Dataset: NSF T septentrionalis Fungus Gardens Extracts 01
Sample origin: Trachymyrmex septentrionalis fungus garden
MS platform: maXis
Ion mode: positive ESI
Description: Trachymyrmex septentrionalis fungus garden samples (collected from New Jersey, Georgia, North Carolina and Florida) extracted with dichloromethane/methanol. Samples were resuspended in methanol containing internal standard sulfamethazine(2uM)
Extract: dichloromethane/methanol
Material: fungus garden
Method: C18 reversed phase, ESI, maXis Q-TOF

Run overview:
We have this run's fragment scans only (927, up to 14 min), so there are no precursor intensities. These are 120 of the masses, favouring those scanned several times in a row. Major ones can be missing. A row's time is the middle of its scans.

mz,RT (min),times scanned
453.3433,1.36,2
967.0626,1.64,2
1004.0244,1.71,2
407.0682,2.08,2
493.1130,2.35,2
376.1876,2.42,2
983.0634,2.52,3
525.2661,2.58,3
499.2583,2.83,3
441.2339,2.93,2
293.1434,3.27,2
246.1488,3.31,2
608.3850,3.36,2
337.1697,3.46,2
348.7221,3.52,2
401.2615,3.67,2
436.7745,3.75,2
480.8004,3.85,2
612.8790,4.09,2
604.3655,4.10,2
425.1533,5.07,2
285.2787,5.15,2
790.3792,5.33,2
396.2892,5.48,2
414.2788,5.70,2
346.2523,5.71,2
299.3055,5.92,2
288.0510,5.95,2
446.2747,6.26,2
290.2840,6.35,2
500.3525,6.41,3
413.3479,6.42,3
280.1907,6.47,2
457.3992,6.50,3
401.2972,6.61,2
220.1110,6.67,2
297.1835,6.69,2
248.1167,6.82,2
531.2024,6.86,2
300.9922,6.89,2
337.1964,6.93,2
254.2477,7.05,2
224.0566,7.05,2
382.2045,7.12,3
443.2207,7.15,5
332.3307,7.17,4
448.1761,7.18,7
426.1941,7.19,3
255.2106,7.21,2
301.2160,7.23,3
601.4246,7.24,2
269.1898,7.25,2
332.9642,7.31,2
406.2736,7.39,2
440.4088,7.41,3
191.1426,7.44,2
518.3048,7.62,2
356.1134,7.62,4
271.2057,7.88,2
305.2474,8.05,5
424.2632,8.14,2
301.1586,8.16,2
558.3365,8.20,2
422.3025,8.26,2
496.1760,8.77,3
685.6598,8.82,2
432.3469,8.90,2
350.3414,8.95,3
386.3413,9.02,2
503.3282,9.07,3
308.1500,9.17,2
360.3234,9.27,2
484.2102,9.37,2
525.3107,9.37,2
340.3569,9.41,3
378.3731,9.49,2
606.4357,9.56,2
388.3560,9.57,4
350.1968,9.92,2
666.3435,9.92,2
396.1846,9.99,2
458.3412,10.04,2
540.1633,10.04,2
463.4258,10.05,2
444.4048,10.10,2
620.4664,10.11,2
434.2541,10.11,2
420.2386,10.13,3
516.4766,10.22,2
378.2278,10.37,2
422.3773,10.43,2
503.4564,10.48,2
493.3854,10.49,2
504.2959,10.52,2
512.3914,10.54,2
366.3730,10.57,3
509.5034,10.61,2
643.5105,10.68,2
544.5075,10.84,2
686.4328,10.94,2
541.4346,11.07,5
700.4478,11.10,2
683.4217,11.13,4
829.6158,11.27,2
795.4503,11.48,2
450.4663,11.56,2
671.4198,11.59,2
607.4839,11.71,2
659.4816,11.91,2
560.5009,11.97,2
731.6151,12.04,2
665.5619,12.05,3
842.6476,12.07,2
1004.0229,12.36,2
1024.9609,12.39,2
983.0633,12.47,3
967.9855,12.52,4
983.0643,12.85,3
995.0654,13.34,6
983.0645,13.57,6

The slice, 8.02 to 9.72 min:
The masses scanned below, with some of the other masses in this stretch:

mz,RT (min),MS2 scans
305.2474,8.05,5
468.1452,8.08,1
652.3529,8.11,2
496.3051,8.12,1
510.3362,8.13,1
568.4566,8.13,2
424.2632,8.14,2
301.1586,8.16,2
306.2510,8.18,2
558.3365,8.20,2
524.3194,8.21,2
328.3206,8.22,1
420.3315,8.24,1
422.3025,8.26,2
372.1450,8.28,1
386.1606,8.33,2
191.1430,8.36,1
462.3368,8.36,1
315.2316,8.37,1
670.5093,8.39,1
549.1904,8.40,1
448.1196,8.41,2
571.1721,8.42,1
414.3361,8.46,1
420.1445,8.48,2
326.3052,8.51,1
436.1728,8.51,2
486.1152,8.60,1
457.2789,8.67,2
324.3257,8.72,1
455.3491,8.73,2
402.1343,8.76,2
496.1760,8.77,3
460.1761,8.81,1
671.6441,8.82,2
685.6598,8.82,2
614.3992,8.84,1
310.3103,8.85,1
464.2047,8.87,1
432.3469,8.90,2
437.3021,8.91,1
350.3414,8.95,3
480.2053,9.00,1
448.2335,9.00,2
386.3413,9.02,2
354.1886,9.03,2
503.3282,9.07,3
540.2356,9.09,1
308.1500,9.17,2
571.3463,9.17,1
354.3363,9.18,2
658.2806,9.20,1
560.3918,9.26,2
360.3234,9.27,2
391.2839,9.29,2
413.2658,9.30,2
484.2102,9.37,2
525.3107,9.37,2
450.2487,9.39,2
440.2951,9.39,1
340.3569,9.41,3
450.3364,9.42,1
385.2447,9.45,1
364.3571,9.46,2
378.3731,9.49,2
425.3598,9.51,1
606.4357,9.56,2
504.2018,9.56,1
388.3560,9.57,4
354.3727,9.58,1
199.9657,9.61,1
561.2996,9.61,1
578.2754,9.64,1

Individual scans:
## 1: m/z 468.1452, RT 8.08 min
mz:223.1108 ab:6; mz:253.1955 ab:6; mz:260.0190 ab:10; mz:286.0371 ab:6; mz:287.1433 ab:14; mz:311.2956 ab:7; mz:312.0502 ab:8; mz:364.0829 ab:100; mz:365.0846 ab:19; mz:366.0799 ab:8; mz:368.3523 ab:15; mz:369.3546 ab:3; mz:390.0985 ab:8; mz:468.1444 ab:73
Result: Formula candidates: C23H27NNaO6S+, score 0.14. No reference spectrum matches.

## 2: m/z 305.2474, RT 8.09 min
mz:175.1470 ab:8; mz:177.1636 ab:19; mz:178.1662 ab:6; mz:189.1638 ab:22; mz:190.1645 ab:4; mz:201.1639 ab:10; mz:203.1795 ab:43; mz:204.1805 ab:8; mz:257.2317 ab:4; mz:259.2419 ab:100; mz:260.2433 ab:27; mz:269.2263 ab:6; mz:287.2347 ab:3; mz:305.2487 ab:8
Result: C20H33O2+; most likely C20H32O2 as [M+H]+. No structure assigned.
Peaks:
- 175.1470 C13H19+
- 177.1636 C13H21+
- 189.1638 C14H21+
- 201.1639 C15H21+
- 203.1795 C15H23+
- 259.2419 C19H31+
- 269.2263 C20H29+
- 305.2487 precursor
Structure candidates for C20H32O2 [M+H]+, most likely first:
- 8(14)-Abietenic acid, CC(C)C1C=C2CCC3C(C)(C(=O)O)CCCC3(C)C2CC1 31%
- Dihydroisopimaric acid, CCC1(C)CCC2C(=CCC3C(C)(C(=O)O)CCCC23C)C1 9%
- C=CC(C)CCC1(C)C(C)CCC2C3(C)CCCC21OC3=O 3%
- other 57%

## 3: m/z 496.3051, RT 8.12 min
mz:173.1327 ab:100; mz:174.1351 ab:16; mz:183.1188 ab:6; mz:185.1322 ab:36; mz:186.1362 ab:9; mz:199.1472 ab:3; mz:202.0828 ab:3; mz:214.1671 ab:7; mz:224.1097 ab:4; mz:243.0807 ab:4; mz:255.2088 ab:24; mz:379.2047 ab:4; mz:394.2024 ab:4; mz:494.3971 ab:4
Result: Ion formula probably C30H42NO5+.
Peaks:
- 173.1327 C13H17+
- 185.1322 C14H17+
- 243.0807 C18H11O+
- 394.2024 C24H28NO4+

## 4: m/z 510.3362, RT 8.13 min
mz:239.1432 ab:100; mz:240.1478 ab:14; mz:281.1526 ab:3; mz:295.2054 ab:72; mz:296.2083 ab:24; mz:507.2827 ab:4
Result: C35H44NO2+; most likely C35H40O2 as [M+NH4]+. No structure assigned.
Peaks:
- 239.1432 C17H19O+
- 295.2054 C21H27O+

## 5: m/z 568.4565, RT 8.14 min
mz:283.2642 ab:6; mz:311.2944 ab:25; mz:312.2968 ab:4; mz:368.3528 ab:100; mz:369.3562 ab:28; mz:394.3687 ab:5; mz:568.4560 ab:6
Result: C33H62NO6+; most likely C33H61NO6 as [M+H]+. No structure assigned.
Peaks:
- 283.2642 C18H35O2+
- 311.2944 C20H39O2+
- 368.3528 C23H46NO2+
- 394.3687 C25H48NO2+
- 568.4560 precursor
Structure candidates for C33H61NO6 [M+H]+, most likely first:
- CCCCCCCCCCCCCCCCCC(=O)OCCN1C(C)(C)CC(OC(=O)CCC(=O)O)CC1(C)C (in silico) 21%
- other 79%

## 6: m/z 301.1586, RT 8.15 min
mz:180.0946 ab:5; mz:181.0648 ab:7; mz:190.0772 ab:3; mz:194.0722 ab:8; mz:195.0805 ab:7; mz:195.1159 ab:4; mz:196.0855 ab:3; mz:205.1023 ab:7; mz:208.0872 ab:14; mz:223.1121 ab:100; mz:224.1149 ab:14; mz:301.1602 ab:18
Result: C22H21O+; most likely C22H20O as [M+H]+. No structure assigned.
Peaks:
- 181.0648 C13H9O+
- 195.0805 C14H11O+
- 195.1159 C15H15+
- 208.0872 C15H12O+•
- 223.1121 C16H15O+
- 301.1602 precursor

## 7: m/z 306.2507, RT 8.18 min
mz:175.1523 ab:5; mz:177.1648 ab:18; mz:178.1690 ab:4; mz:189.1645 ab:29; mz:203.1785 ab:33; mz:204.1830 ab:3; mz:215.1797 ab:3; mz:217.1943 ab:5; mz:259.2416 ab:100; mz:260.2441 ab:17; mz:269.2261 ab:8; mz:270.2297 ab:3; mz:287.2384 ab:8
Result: Composition C20H33O2+; not identified further. What was isolated is the M+1 isotope of that ion.

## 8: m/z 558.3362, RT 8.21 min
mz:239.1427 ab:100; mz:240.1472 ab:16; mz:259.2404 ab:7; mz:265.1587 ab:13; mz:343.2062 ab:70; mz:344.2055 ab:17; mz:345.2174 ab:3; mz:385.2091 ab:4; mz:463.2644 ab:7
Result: Ion formula probably C39H44NO2+.
Peaks:
- 239.1427 C17H19O+
- 265.1587 C19H21O+
- 343.2062 C25H27O+
- 463.2644 C33H35O2+

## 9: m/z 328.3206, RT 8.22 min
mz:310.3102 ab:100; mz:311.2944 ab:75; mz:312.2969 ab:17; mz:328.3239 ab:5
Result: C20H42NO2+; most likely C20H41NO2 as [M+H]+. No structure assigned.
Peaks:
- 310.3102 C20H40NO+
- 311.2944 C20H39O2+
- 328.3239 precursor

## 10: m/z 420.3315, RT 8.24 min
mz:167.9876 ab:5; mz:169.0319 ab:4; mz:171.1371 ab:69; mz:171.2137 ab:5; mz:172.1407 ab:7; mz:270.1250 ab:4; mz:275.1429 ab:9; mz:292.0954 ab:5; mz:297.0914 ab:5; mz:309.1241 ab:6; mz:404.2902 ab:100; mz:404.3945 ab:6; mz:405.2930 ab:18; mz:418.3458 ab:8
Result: Ion formula probably C22H46NO6+. This scan alone may not settle the call. Some main peaks are unassigned, so the spectrum may be mixed.

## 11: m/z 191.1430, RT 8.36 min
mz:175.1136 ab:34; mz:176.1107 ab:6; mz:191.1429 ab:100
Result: Composition C13H19O+; not identified further. This scan alone may not settle the call.

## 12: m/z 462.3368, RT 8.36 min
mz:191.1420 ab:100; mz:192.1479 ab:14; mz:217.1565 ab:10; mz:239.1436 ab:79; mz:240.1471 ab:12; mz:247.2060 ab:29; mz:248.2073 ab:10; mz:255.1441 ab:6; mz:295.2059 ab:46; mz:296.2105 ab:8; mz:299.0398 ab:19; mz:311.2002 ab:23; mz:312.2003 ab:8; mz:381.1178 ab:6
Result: C31H44NO2+; most likely C31H40O2 as [M+NH4]+. No structure assigned.
Peaks:
- 191.1420 C13H19O+
- 239.1436 C17H19O+
- 247.2060 C17H27O+
- 295.2059 C21H27O+
- 311.2002 C21H27O2+

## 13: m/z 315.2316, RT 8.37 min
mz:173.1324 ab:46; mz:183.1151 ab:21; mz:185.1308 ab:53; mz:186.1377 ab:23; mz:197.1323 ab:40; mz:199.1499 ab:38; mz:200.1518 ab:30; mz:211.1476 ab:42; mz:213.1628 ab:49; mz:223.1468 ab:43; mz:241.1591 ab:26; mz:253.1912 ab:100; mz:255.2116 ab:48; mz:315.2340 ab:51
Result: Neutral losses: C2H4O2 to 255.2116. No confident formula. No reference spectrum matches.

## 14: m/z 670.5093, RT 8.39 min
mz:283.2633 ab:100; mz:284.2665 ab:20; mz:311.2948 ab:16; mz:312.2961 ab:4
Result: Ion formula probably C34H72NO11+. The call may need more than this one scan.
Peaks:
- 283.2633 C18H35O2+
- 311.2948 C20H39O2+

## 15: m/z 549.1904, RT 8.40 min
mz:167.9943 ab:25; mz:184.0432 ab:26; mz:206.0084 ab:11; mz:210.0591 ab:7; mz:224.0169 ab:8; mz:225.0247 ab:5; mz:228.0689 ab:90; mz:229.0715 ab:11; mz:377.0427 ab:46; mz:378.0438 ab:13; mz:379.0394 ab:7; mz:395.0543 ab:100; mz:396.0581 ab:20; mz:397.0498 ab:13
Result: Ion formula probably C27H37N2O4S3+.
Peaks:
- 167.9943 C7H6NS2+
- 184.0432 C8H10NO2S+
- 206.0084 C10H8NS2+
- 210.0591 C10H12NO2S+
- 225.0247 C7H13O4S2+
- 228.0689 C10H14NO3S+
- 377.0427 C17H17N2O2S3+
- 395.0543 C17H19N2O3S3+

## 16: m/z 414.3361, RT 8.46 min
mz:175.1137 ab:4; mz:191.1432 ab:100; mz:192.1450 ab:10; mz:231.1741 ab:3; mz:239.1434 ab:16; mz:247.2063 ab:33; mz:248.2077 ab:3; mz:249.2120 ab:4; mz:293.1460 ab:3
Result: Composition C27H44NO2+; not identified further. This scan alone may not settle the call.
Peaks:
- 191.1432 C13H19O+
- 247.2063 C17H27O+

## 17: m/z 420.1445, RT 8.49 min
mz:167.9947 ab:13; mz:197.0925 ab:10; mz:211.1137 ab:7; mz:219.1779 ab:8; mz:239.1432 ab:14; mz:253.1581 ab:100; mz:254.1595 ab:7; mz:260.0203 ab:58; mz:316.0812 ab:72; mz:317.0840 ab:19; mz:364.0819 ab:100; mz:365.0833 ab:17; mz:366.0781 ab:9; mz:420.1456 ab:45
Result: Ion formula probably C25H26NOS2+.
Peaks:
- 239.1432 C17H19O+
- 253.1581 C18H21O+
- 260.0203 C13H10NOS2+
- 316.0812 C17H18NOS2+
- 364.0819 C21H18NOS2+
- 420.1456 precursor

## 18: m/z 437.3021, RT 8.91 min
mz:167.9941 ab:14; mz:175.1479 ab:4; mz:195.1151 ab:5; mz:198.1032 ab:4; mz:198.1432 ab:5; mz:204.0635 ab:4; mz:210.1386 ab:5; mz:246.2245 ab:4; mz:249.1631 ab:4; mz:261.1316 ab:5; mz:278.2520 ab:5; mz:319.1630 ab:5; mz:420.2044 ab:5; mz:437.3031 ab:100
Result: Composition C27H42NaO3+; not identified further. This ion alone may not settle the call.

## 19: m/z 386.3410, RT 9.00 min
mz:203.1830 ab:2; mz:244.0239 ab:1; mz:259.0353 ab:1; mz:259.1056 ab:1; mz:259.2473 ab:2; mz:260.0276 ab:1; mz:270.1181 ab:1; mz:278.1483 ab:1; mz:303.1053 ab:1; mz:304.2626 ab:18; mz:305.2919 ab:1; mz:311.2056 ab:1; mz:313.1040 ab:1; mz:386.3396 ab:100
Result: Composition C26H44NO+; not identified further.
Peaks:
- 304.2626 C20H34NO+
- 386.3396 precursor
Structure candidates for C26H43NO [M+H]+, most likely first:
- C=C1CCC2C(CC)(CCC3C(C)(C(=O)NC4CCCCC4)CCCC23C)C1 13%
- C=CC1(C)CCC2C(CCC3C(C)(C(=O)NC4CCCCC4)CCCC23C)C1 9%
- CC1CCC2C(CCC3C2CCC2(C)C(C(=O)NC4CCCCC4)CCC32)C1 4%
- other 74%

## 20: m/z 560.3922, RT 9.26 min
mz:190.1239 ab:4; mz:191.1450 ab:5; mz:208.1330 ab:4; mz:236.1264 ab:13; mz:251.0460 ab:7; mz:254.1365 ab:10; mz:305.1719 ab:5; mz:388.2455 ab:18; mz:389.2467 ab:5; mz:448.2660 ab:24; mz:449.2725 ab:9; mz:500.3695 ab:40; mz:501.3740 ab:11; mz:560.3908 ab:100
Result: C31H55NNaO6+; most likely C31H55NO6 as [M+Na]+. No structure assigned.
Peaks:
- 208.1330 C12H18NO2+
- 236.1264 C11H19NNaO3+
- 254.1365 C11H21NNaO4+
- 305.1719 C16H26NaO4+
- 388.2455 C21H35NNaO4+
- 448.2660 C23H39NNaO6+
- 449.2725 C23H40NNaO6+•
- 500.3695 C29H51NNaO4+
- 560.3908 precursor

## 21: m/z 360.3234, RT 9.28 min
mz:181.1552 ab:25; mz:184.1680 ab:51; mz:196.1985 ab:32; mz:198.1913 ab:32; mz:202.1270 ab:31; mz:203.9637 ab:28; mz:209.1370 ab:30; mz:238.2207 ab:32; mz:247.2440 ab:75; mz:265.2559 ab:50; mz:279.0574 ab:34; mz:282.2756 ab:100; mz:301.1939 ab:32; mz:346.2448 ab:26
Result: Composition C22H43NNaO+; not identified further. This ion alone may not settle the call.

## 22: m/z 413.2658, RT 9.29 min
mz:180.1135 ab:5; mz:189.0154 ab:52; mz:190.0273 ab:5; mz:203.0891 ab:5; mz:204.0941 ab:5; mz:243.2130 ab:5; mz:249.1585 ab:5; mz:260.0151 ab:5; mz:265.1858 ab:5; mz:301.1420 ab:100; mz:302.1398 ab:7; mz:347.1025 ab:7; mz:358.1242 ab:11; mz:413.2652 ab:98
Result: C24H38NaO4+; most likely C24H38O4 as [M+Na]+. No structure assigned. Likely class: Benzene and substituted derivatives.
Peaks:
- 189.0154 C8H6NaO4+
- 301.1420 C16H22NaO4+
- 413.2652 precursor

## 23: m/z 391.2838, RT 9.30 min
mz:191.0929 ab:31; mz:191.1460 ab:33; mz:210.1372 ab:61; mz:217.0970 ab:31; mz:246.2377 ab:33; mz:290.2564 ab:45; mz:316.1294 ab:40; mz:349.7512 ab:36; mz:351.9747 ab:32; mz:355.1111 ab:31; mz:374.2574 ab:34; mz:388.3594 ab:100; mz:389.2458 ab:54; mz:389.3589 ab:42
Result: Appears at about the same time as scan 22, and the two masses fit one molecule, C24H38O4, as [M+Na]+ there and [M+H]+ here. So this ion is probably C24H39O4+.

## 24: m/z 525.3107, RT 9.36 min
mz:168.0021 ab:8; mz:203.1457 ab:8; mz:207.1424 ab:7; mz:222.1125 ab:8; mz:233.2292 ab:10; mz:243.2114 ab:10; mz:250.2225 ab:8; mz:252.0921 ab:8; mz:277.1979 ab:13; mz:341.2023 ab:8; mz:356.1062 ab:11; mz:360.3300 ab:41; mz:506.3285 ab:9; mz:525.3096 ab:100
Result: Ion formula probably C30H47NaO4P+. This ion alone may not settle the call.

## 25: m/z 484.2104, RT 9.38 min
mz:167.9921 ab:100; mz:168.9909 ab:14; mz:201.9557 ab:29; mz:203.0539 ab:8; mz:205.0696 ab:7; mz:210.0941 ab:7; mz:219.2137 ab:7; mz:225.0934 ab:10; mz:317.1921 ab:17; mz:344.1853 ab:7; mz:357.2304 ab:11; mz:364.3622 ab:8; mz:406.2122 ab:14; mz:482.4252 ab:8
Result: Formula candidates: C22H34N3O7S+, score 0.08. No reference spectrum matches.

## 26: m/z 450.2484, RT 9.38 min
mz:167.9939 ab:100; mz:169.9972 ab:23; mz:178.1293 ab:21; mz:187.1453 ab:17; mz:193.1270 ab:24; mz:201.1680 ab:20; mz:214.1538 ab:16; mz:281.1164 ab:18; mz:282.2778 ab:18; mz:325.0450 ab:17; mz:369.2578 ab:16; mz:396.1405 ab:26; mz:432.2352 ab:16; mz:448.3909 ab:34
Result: Ion formula probably C25H40NO2S2+.

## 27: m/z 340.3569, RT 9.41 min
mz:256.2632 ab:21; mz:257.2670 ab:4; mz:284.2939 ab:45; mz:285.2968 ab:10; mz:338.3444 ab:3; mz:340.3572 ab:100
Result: Ion formula probably C22H46NO+. The call may need more than this one scan.
Peaks:
- 256.2632 C16H34NO+
- 284.2939 C18H38NO+
- 340.3572 precursor

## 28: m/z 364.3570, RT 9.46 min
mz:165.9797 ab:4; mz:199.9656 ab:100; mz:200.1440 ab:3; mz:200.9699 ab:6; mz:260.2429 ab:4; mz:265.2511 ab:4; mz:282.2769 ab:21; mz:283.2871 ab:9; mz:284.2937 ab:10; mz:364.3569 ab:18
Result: Ion formula probably C24H46NO+. This scan alone may not settle the call. Some main peaks are unassigned, so the spectrum may be mixed.

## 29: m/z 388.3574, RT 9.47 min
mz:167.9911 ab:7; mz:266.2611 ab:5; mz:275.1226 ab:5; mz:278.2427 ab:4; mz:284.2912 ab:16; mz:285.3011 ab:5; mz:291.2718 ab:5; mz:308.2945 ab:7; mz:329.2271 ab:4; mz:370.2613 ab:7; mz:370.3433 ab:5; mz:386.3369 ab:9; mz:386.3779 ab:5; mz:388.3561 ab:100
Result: Composition C26H46NO+; not identified further. This scan alone may not settle the call.

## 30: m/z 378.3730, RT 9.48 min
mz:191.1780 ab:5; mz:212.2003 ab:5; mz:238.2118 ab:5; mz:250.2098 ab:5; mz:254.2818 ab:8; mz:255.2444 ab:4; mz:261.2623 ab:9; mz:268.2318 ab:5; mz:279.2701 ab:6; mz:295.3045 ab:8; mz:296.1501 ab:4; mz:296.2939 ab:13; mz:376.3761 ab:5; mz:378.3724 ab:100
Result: Ion formula probably C25H48NO+.

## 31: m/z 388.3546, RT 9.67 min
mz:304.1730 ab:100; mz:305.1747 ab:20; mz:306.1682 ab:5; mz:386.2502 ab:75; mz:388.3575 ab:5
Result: Composition C24H47NNaO+; not identified further. This ion alone may not settle the call. Some main peaks are unassigned, so the spectrum may be mixed.

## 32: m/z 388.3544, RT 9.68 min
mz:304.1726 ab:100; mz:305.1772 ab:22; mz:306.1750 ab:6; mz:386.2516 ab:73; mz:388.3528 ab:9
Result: Composition C24H47NNaO+; not identified further. This ion alone may not settle the call. Some main peaks are unassigned, so the spectrum may be mixed.

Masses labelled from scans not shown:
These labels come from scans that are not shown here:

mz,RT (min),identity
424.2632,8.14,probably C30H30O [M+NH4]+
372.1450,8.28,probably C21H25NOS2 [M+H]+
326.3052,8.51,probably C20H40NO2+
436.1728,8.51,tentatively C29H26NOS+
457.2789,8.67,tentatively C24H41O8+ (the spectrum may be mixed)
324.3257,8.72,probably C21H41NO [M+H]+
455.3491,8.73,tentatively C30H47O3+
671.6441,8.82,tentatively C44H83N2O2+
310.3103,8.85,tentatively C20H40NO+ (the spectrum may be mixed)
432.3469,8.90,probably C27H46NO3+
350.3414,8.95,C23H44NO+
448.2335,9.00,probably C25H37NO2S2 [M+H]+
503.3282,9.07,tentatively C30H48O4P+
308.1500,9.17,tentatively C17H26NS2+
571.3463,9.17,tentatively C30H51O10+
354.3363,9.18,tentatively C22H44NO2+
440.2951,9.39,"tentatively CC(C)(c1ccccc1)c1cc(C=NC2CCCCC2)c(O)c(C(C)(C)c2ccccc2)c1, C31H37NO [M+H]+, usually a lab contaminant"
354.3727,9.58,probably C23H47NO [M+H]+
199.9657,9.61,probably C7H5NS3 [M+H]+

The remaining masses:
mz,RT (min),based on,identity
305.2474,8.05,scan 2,probably C20H32O2 [M+H]+
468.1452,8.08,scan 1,unlabelled
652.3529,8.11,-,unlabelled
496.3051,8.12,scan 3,tentatively C30H42NO5+
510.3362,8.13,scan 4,probably C35H40O2 [M+NH4]+
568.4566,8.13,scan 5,probably C33H61NO6 [M+H]+
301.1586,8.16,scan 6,probably C22H20O [M+H]+
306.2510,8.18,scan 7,perhaps an isotope peak of C20H33O2+
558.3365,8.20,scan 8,tentatively C39H44NO2+
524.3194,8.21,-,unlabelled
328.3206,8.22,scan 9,probably C20H41NO2 [M+H]+
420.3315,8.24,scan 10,tentatively C22H46NO6+ (the spectrum may be mixed)
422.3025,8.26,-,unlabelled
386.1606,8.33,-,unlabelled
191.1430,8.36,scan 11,probably C13H19O+
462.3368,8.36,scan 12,probably C31H40O2 [M+NH4]+
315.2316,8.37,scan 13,unlabelled
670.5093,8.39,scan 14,tentatively C34H72NO11+
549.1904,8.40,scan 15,tentatively C27H37N2O4S3+
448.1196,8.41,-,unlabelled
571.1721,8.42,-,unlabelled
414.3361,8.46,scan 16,probably C27H44NO2+
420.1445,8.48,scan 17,tentatively C25H26NOS2+
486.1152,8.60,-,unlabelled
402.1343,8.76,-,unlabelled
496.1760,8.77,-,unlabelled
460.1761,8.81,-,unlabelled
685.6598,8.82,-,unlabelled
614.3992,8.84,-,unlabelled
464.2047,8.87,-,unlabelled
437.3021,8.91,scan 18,probably C27H42NaO3+
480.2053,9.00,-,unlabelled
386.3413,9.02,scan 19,C26H44NO+
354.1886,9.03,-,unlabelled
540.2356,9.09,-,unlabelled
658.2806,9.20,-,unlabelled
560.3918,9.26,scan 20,probably C31H55NO6 [M+Na]+
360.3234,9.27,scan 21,probably C22H43NNaO+
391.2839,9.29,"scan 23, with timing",probably [M+H]+ of the molecule that gives 413.2658 (C24H38O4)
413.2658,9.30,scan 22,probably C24H38O4 [M+Na]+
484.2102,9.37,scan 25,unlabelled
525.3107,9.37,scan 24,tentatively C30H47NaO4P+
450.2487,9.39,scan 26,tentatively C25H40NO2S2+
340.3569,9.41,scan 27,tentatively C22H46NO+
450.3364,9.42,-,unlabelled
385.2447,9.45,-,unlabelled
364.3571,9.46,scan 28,tentatively C24H46NO+ (the spectrum may be mixed)
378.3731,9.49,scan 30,tentatively C25H48NO+
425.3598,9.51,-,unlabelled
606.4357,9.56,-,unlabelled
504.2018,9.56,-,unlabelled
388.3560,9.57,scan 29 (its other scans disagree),probably C26H46NO+
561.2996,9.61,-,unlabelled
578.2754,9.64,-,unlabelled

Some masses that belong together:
- At 9.30 min, 2 masses probably come from one molecule, C24H38O4: 413.2658 [M+Na]+ and 391.2839 [M+H]+.